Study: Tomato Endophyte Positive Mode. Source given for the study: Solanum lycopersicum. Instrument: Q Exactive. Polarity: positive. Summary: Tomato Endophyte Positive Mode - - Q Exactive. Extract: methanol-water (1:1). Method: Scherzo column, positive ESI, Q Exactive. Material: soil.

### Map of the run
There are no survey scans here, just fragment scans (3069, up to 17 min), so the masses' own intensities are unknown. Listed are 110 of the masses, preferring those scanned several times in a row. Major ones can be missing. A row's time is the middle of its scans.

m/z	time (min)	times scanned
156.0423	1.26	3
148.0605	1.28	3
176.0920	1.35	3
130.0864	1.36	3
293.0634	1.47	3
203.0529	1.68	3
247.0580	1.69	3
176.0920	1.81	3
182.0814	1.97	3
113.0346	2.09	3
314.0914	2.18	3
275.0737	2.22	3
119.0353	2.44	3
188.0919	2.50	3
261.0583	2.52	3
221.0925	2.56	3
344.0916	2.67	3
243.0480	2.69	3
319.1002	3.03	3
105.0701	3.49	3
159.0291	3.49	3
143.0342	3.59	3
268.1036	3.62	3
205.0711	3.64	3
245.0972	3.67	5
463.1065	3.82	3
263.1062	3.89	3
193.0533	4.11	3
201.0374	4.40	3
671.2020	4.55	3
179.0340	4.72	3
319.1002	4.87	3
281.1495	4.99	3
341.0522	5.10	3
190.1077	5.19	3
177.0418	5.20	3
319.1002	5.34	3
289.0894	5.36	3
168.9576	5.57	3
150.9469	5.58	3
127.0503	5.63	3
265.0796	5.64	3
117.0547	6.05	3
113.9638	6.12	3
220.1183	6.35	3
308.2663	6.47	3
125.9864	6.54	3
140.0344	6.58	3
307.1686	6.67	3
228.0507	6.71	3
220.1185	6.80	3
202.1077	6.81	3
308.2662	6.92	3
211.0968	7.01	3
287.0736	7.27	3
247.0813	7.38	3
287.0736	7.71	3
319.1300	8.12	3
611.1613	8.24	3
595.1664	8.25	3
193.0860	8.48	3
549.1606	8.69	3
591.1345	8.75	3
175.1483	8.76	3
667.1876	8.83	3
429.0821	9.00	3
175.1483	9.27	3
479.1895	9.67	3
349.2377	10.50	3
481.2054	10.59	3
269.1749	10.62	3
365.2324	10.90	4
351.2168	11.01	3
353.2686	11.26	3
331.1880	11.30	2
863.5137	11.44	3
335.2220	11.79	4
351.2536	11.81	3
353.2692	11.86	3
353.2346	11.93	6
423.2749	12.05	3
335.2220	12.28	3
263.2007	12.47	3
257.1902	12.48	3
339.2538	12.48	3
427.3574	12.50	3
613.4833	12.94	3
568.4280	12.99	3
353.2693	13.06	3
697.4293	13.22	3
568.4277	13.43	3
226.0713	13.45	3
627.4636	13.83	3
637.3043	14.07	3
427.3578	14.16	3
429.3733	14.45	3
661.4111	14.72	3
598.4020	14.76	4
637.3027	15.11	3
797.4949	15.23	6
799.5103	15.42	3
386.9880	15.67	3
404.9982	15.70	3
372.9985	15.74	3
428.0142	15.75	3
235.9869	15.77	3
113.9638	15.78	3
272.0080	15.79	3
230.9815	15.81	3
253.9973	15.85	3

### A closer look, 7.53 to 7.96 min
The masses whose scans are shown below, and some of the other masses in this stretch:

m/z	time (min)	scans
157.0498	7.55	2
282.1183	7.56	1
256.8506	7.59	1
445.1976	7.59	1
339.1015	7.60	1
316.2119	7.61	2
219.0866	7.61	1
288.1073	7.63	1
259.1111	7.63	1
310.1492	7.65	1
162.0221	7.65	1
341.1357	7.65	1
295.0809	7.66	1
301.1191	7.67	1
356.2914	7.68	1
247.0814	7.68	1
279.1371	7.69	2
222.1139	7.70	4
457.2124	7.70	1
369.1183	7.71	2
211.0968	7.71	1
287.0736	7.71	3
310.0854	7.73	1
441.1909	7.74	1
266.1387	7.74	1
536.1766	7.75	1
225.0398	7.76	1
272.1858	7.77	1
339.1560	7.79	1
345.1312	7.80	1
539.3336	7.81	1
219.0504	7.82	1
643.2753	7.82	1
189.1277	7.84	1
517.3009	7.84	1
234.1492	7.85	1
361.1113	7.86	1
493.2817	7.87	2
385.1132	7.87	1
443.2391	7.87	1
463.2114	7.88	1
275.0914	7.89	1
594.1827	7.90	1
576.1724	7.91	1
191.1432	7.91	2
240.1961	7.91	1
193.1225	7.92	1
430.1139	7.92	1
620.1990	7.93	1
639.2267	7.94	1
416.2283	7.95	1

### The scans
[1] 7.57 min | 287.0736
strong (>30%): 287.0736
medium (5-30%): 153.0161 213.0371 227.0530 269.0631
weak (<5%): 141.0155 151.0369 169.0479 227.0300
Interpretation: Likely formula C10H16O8 ([M+Na]+, ion C10H16NaO8+).
Annotated peaks:
  141.0155 = C4H6NaO4+
  151.0369 = C6H8NaO3+
  153.0161 = C5H6NaO4+
  213.0371 = C7H10NaO6+ (C3H6O2 lost)
  227.0530 = C8H12NaO6+ (C2H4O2 lost)
  269.0631 = C10H14NaO7+ (H2O lost)
  287.0736 = C10H16NaO8+ (precursor)

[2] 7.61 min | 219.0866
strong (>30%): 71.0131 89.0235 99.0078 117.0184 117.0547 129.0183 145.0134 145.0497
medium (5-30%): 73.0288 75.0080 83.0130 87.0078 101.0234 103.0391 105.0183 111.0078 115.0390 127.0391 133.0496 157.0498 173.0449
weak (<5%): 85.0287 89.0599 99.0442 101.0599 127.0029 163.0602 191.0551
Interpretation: Likely formula C9H14O6 ([M+H]+, ion C9H15O6+).
Annotated peaks:
  71.0131 = C3H3O2+
  73.0288 = C3H5O2+
  75.0080 = C2H3O3+
  83.0130 = C4H3O2+
  87.0078 = C3H3O3+
  89.0235 = C3H5O3+
  99.0078 = C4H3O3+
  101.0234 = C4H5O3+
  103.0391 = C4H7O3+
  105.0183 = C3H5O4+
  111.0078 = C5H3O3+
  115.0390 = C5H7O3+
  117.0184 = C4H5O4+
  117.0547 = C5H9O3+
  127.0391 = C6H7O3+ (C3H8O3 lost)
  129.0183 = C5H5O4+ (C4H10O2 lost)
  133.0496 = C5H9O4+ (C4H6O2 lost)
  145.0134 = C5H5O5+ (C4H10O lost)
  145.0497 = C6H9O4+ (C3H6O2 lost)
  157.0498 = C7H9O4+ (C2H6O2 lost)
  173.0449 = C7H9O5+ (C2H6O lost)

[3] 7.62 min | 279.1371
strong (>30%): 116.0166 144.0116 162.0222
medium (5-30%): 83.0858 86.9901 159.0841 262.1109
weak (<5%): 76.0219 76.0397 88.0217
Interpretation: Ion formula C11H23N2O4S+; adduct and structure open. Likely class: Carboxylic acids and derivatives.
Annotated peaks:
  83.0858 = C6H11+
  86.9901 = C3H3OS+
  116.0166 = C4H6NOS+
  144.0116 = C5H6NO2S+
  159.0841 = C8H15OS+
  162.0222 = C5H8NO3S+
  262.1109 = C11H20NO4S+ (NH3 lost)

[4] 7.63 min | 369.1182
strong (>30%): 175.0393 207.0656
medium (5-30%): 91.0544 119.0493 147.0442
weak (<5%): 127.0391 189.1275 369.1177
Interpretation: Ion formula C17H21O9+; adduct and structure open. Likely class: Cinnamic acids and derivatives.
Annotated peaks:
  91.0544 = C7H7+
  119.0493 = C8H7O+
  127.0391 = C6H7O3+
  147.0442 = C9H7O2+
  175.0393 = C10H7O3+
  207.0656 = C11H11O4+
  369.1177 = C17H21O9+ (precursor)

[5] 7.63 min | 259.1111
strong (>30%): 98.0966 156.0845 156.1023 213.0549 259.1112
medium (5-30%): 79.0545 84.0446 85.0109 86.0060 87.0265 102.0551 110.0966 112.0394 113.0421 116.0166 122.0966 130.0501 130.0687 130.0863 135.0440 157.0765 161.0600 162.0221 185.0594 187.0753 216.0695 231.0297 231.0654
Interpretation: Likely formula C11H18N2O3S ([M+H]+, ion C11H19N2O3S+). Likely class: Carboxylic acids and derivatives.
Annotated peaks:
  79.0545 = C6H7+
  84.0446 = C4H6NO+
  85.0109 = C4H5S+
  86.0060 = C3H4NS+
  87.0265 = C4H7S+
  98.0966 = C6H12N+
  102.0551 = C4H8NO2+
  110.0966 = C7H12N+
  112.0394 = C5H6NO2+
  113.0421 = C6H9S+
  116.0166 = C4H6NOS+
  122.0966 = C8H12N+
  130.0501 = C5H8NO3+
  130.0687 = C6H12NS+
  130.0863 = C6H12NO2+
  135.0440 = C8H7O2+
  156.0845 = C8H14NS+
  156.1023 = C8H14NO2+
  157.0765 = C10H9N2+
  161.0600 = C10H9O2+
  162.0221 = C5H8NO3S+ (C6H11N lost)
  216.0695 = C9H14NO3S+ (C2H5N lost)
  259.1112 = C11H19N2O3S+ (precursor)

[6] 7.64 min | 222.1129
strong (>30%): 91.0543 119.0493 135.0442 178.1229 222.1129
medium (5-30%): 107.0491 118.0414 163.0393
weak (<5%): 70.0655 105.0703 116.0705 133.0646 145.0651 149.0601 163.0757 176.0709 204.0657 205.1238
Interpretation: Ion formula C12H16NO3+; adduct and structure open.
Annotated peaks:
  70.0655 = C4H8N+
  91.0543 = C7H7+
  107.0491 = C7H7O+
  118.0414 = C8H6O+•
  119.0493 = C8H7O+
  135.0442 = C8H7O2+ (C4H9NO lost)
  149.0601 = C9H9O2+ (C3H7NO lost)
  163.0393 = C9H7O3+ (C3H9N lost)
  163.0757 = C10H11O2+ (C2H5NO lost)
  178.1229 = C11H16NO+ (CO2 lost)
  222.1129 = C12H16NO3+ (precursor)

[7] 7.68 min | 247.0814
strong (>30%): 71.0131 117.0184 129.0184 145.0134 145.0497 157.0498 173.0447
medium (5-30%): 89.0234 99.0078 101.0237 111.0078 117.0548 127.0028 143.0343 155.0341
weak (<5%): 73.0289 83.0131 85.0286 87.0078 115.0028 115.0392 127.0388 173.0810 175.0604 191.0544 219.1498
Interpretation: Likely formula C10H14O7 ([M+H]+, ion C10H15O7+).
Annotated peaks:
  71.0131 = C3H3O2+
  87.0078 = C3H3O3+
  89.0234 = C3H5O3+
  99.0078 = C4H3O3+
  101.0237 = C4H5O3+
  111.0078 = C5H3O3+
  117.0184 = C4H5O4+
  117.0548 = C5H9O3+
  127.0028 = C5H3O4+
  129.0184 = C5H5O4+
  143.0343 = C6H7O4+
  145.0134 = C5H5O5+
  145.0497 = C6H9O4+
  155.0341 = C7H7O4+ (C3H8O3 lost)
  157.0498 = C7H9O4+ (C3H6O3 lost)
  173.0447 = C7H9O5+ (C3H6O2 lost)
  191.0544 = C7H11O6+ (C3H4O lost)

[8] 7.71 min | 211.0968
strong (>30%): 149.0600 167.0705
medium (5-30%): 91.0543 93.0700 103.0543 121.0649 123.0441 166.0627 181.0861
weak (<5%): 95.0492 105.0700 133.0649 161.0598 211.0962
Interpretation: Ion formula C11H15O4+; adduct and structure open.
Annotated peaks:
  91.0543 = C7H7+
  93.0700 = C7H9+
  95.0492 = C6H7O+
  103.0543 = C8H7+
  121.0649 = C8H9O+ (C3H6O3 lost)
  123.0441 = C7H7O2+ (C4H8O2 lost)
  149.0600 = C9H9O2+ (C2H6O2 lost)
  167.0705 = C9H11O3+ (C2H4O lost)
  181.0861 = C10H13O3+ (CH2O lost)
  211.0962 = C11H15O4+ (precursor)

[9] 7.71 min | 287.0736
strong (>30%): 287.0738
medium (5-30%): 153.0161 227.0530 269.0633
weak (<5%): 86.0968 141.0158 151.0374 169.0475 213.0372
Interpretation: Likely formula C10H16O8 ([M+Na]+, ion C10H16NaO8+).
Annotated peaks:
  151.0374 = C6H8NaO3+
  153.0161 = C5H6NaO4+
  213.0372 = C7H10NaO6+ (C3H6O2 lost)
  227.0530 = C8H12NaO6+ (C2H4O2 lost)
  269.0633 = C10H14NaO7+ (H2O lost)
  287.0738 = C10H16NaO8+ (precursor)

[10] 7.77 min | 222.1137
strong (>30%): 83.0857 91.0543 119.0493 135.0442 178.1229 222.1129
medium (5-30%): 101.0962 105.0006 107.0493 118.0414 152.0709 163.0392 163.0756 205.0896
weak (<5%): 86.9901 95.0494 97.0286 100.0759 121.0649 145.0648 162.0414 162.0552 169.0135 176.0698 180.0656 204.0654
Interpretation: Ion formula C12H16NO3+; adduct and structure open.
Annotated peaks:
  83.0857 = C6H11+
  91.0543 = C7H7+
  100.0759 = C5H10NO+
  101.0962 = C6H13O+
  107.0493 = C7H7O+
  118.0414 = C8H6O+•
  119.0493 = C8H7O+
  121.0649 = C8H9O+
  135.0442 = C8H7O2+ (C4H9NO lost)
  152.0709 = C8H10NO2+ (C4H6O lost)
  162.0552 = C9H8NO2+ (C3H8O lost)
  163.0392 = C9H7O3+ (C3H9N lost)
  163.0756 = C10H11O2+ (C2H5NO lost)
  178.1229 = C11H16NO+ (CO2 lost)
  180.0656 = C9H10NO3+ (C3H6 lost)
  222.1129 = C12H16NO3+ (precursor)

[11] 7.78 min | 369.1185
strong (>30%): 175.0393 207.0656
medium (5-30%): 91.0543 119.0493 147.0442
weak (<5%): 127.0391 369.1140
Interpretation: Ion formula C17H21O9+; adduct and structure open. Likely class: Cinnamic acids and derivatives.
Annotated peaks:
  91.0543 = C7H7+
  119.0493 = C8H7O+
  147.0442 = C9H7O2+
  175.0393 = C10H7O3+
  207.0656 = C11H11O4+

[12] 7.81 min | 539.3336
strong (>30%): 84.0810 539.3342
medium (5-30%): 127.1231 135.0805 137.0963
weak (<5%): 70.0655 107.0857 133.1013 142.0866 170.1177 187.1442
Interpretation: Tentative composition C28H47N2O8+.
Annotated peaks:
  84.0810 = C5H10N+
  127.1231 = C7H15N2+
  133.1013 = C10H13+
  135.0805 = C9H11O+
  137.0963 = C9H13O+
  539.3342 = C28H47N2O8+ (precursor)

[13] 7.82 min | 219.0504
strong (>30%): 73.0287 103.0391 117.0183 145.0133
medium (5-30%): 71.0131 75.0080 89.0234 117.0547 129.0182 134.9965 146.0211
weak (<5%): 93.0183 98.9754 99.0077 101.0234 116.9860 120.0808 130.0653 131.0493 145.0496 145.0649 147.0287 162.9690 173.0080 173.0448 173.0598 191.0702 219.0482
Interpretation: Likely formula C8H10O7 ([M+H]+, ion C8H11O7+).
Annotated peaks:
  71.0131 = C3H3O2+
  73.0287 = C3H5O2+
  75.0080 = C2H3O3+
  89.0234 = C3H5O3+
  99.0077 = C4H3O3+
  101.0234 = C4H5O3+
  103.0391 = C4H7O3+
  117.0183 = C4H5O4+
  117.0547 = C5H9O3+
  129.0182 = C5H5O4+ (C3H6O3 lost)
  145.0133 = C5H5O5+ (C3H6O2 lost)
  219.0482 = C8H11O7+ (precursor)

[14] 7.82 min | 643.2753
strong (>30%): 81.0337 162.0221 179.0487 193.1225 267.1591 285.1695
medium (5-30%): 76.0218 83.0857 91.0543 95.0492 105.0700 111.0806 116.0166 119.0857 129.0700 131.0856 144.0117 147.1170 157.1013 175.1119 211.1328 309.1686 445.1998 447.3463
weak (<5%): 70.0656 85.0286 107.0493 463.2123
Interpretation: Tentative composition C34H43O12+.
Annotated peaks:
  81.0337 = C5H5O+
  83.0857 = C6H11+
  85.0286 = C4H5O2+
  91.0543 = C7H7+
  95.0492 = C6H7O+
  105.0700 = C8H9+
  107.0493 = C7H7O+
  111.0806 = C7H11O+
  119.0857 = C9H11+
  129.0700 = C10H9+
  131.0856 = C10H11+
  147.1170 = C11H15+
  157.1013 = C12H13+
  175.1119 = C12H15O+
  179.0487 = C13H7O+
  193.1225 = C12H17O2+
  211.1328 = C12H19O3+
  267.1591 = C15H23O4+
  285.1695 = C15H25O5+
  445.1998 = C28H29O5+
  463.2123 = C28H31O6+

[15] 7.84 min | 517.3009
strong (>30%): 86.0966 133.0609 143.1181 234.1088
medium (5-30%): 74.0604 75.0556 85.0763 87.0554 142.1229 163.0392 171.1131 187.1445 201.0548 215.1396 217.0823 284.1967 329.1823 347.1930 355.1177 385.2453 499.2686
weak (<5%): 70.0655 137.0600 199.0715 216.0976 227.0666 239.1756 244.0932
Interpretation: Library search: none. Formula: undetermined. Low-mass fragments fit 171.1131 C8H15N2O2+, 143.1181 C7H15N2O+, 142.1229 C8H16NO+, 87.0554 C3H7N2O+, 86.0966 C5H12N+, 85.0763 C4H9N2+, 75.0556 C2H7N2O+, 74.0604 C3H8NO+.

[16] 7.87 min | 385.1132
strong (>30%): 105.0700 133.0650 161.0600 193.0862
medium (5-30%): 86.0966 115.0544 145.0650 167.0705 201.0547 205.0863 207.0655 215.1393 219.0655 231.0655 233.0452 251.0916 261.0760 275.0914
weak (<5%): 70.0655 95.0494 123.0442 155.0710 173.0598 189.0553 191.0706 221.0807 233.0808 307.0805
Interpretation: Level 4: C17H21O10+.
Annotated peaks:
  105.0700 = C8H9+
  115.0544 = C9H7+
  123.0442 = C7H7O2+
  133.0650 = C9H9O+
  145.0650 = C10H9O+
  161.0600 = C10H9O2+
  167.0705 = C9H11O3+
  173.0598 = C11H9O2+
  191.0706 = C11H11O3+
  193.0862 = C11H13O3+
  201.0547 = C12H9O3+
  205.0863 = C12H13O3+
  207.0655 = C11H11O4+
  219.0655 = C12H11O4+
  231.0655 = C13H11O4+
  233.0452 = C12H9O5+
  233.0808 = C13H13O4+
  251.0916 = C13H15O5+
  261.0760 = C14H13O5+
  275.0914 = C15H15O5+
  307.0805 = C15H15O7+ (C2H6O3 lost)

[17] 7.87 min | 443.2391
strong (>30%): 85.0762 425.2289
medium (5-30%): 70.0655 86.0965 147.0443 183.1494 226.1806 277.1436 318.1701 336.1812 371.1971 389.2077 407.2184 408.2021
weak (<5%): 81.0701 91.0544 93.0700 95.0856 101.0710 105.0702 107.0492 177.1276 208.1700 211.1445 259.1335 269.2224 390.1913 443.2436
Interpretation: Level 4: C21H34N2O8 | [M+H]+.
Annotated peaks:
  70.0655 = C4H8N+
  81.0701 = C6H9+
  85.0762 = C4H9N2+
  86.0965 = C5H12N+
  147.0443 = C9H7O2+
  183.1494 = C10H19N2O+
  208.1700 = C13H22NO+
  226.1806 = C13H24NO2+
  269.2224 = C15H29N2O2+
  277.1436 = C16H21O4+
  318.1701 = C18H24NO4+
  336.1812 = C18H26NO5+
  371.1971 = C21H27N2O4+
  389.2077 = C21H29N2O5+ (3 H2O lost)
  407.2184 = C21H31N2O6+ (2 H2O lost)
  408.2021 = C21H30NO7+ (H2O + NH3 lost)
  425.2289 = C21H33N2O7+ (H2O lost)
  443.2436 = C21H35N2O8+ (precursor)

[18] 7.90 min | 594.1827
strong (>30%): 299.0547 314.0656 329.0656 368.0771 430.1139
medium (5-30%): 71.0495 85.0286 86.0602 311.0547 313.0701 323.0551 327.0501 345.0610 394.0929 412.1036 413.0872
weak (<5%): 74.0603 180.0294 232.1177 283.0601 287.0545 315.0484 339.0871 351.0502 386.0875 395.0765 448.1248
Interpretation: Ion formula C27H32NO14+; adduct and structure open.
Annotated peaks:
  71.0495 = C4H7O+
  85.0286 = C4H5O2+
  86.0602 = C4H8NO+
  180.0294 = C8H6NO4+
  287.0545 = C15H11O6+
  299.0547 = C16H11O6+
  311.0547 = C17H11O6+
  313.0701 = C17H13O6+
  314.0656 = C16H12NO6+
  323.0551 = C18H11O6+
  327.0501 = C17H11O7+
  329.0656 = C17H13O7+
  345.0610 = C17H13O8+
  368.0771 = C19H14NO7+
  412.1036 = C21H18NO8+
  413.0872 = C21H17O9+
  430.1139 = C21H20NO9+
  448.1248 = C21H22NO10+

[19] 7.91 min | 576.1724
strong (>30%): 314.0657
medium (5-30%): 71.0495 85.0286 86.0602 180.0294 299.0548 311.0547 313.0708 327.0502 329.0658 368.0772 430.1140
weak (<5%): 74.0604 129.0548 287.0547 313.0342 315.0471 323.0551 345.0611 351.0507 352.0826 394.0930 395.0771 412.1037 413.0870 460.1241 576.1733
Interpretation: Ion formula C27H30NO13+; adduct and structure open. Another ion of the same compound would help confirm this.
Annotated peaks:
  71.0495 = C4H7O+
  85.0286 = C4H5O2+
  86.0602 = C4H8NO+
  180.0294 = C8H6NO4+
  299.0548 = C16H11O6+
  311.0547 = C17H11O6+
  313.0708 = C17H13O6+
  314.0657 = C16H12NO6+
  327.0502 = C17H11O7+
  329.0658 = C17H13O7+
  345.0611 = C17H13O8+
  352.0826 = C19H14NO6+
  368.0772 = C19H14NO7+
  413.0870 = C21H17O9+
  430.1140 = C21H20NO9+
  576.1733 = C27H30NO13+ (precursor)

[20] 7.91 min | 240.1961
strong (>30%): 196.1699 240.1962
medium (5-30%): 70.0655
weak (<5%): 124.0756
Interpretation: Ion formula C14H26NO2+; adduct and structure open.
Annotated peaks:
  70.0655 = C4H8N+
  196.1699 = C12H22NO+ (C2H4O lost)
  240.1962 = C14H26NO2+ (precursor)

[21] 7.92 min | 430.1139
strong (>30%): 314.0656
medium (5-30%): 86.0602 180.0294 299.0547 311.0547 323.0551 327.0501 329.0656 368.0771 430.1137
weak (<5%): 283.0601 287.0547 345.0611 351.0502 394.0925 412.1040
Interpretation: Tentative composition C21H20NO9+.
Annotated peaks:
  86.0602 = C4H8NO+
  180.0294 = C8H6NO4+
  299.0547 = C16H11O6+
  311.0547 = C17H11O6+
  314.0656 = C16H12NO6+
  323.0551 = C18H11O6+
  327.0501 = C17H11O7+
  329.0656 = C17H13O7+
  368.0771 = C19H14NO7+ (C2H6O2 lost)
  430.1137 = C21H20NO9+ (precursor)

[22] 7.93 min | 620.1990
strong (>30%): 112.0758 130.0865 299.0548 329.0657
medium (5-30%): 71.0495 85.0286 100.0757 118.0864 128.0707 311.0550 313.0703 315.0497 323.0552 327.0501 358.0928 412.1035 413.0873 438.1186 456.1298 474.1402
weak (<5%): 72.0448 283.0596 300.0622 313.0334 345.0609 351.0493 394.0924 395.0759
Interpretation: Likely formula C29H33NO14 ([M+H]+, ion C29H34NO14+).
Annotated peaks:
  71.0495 = C4H7O+
  85.0286 = C4H5O2+
  100.0757 = C5H10NO+
  112.0758 = C6H10NO+
  118.0864 = C5H12NO2+
  128.0707 = C6H10NO2+
  130.0865 = C6H12NO2+
  283.0596 = C16H11O5+
  299.0548 = C16H11O6+
  311.0550 = C17H11O6+
  313.0334 = C16H9O7+
  313.0703 = C17H13O6+
  315.0497 = C16H11O7+
  323.0552 = C18H11O6+
  327.0501 = C17H11O7+
  329.0657 = C17H13O7+
  345.0609 = C17H13O8+
  358.0928 = C18H16NO7+
  394.0924 = C21H16NO7+
  412.1035 = C21H18NO8+
  413.0873 = C21H17O9+
  438.1186 = C23H20NO8+
  456.1298 = C23H22NO9+
  474.1402 = C23H24NO10+

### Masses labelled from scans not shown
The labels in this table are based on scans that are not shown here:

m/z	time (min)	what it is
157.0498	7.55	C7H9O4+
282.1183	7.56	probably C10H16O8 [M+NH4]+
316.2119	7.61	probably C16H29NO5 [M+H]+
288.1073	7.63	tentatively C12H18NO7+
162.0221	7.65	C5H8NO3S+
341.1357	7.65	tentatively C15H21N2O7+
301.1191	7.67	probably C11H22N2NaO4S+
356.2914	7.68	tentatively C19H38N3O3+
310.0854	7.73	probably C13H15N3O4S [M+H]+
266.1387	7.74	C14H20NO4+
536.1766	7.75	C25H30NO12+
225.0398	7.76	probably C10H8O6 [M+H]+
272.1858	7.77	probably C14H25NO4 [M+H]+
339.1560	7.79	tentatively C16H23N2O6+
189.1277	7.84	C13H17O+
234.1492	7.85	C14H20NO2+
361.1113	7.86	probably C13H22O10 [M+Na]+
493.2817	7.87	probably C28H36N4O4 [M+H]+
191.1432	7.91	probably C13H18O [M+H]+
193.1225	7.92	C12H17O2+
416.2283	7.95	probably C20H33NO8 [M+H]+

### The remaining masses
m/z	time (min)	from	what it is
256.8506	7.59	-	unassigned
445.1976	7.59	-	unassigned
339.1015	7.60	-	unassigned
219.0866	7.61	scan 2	probably C9H14O6 [M+H]+
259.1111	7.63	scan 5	probably C11H18N2O3S [M+H]+
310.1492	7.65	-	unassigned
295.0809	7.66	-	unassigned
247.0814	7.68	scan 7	probably C10H14O7 [M+H]+
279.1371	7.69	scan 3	C11H23N2O4S+
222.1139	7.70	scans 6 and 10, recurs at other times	C12H16NO3+ (perhaps background, or a peak's tail)
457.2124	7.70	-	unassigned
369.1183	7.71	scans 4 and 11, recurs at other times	C17H21O9+ (perhaps background, or a peak's tail)
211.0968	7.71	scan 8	C11H15O4+
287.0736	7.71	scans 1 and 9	probably C10H16O8 [M+Na]+
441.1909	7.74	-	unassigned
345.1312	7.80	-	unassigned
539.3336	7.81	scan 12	tentatively C28H47N2O8+
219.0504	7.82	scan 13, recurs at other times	probably C8H10O7 [M+H]+ (perhaps background, or a peak's tail)
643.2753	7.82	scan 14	tentatively C34H43O12+
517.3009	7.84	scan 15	unassigned
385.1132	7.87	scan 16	C17H21O10+
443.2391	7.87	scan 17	probably C21H34N2O8 [M+H]+
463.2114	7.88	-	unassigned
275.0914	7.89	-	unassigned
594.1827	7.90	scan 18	C27H32NO14+
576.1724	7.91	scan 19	probably C27H30NO13+
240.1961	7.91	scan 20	C14H26NO2+
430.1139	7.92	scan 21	tentatively C21H20NO9+
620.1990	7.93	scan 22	probably C29H33NO14 [M+H]+
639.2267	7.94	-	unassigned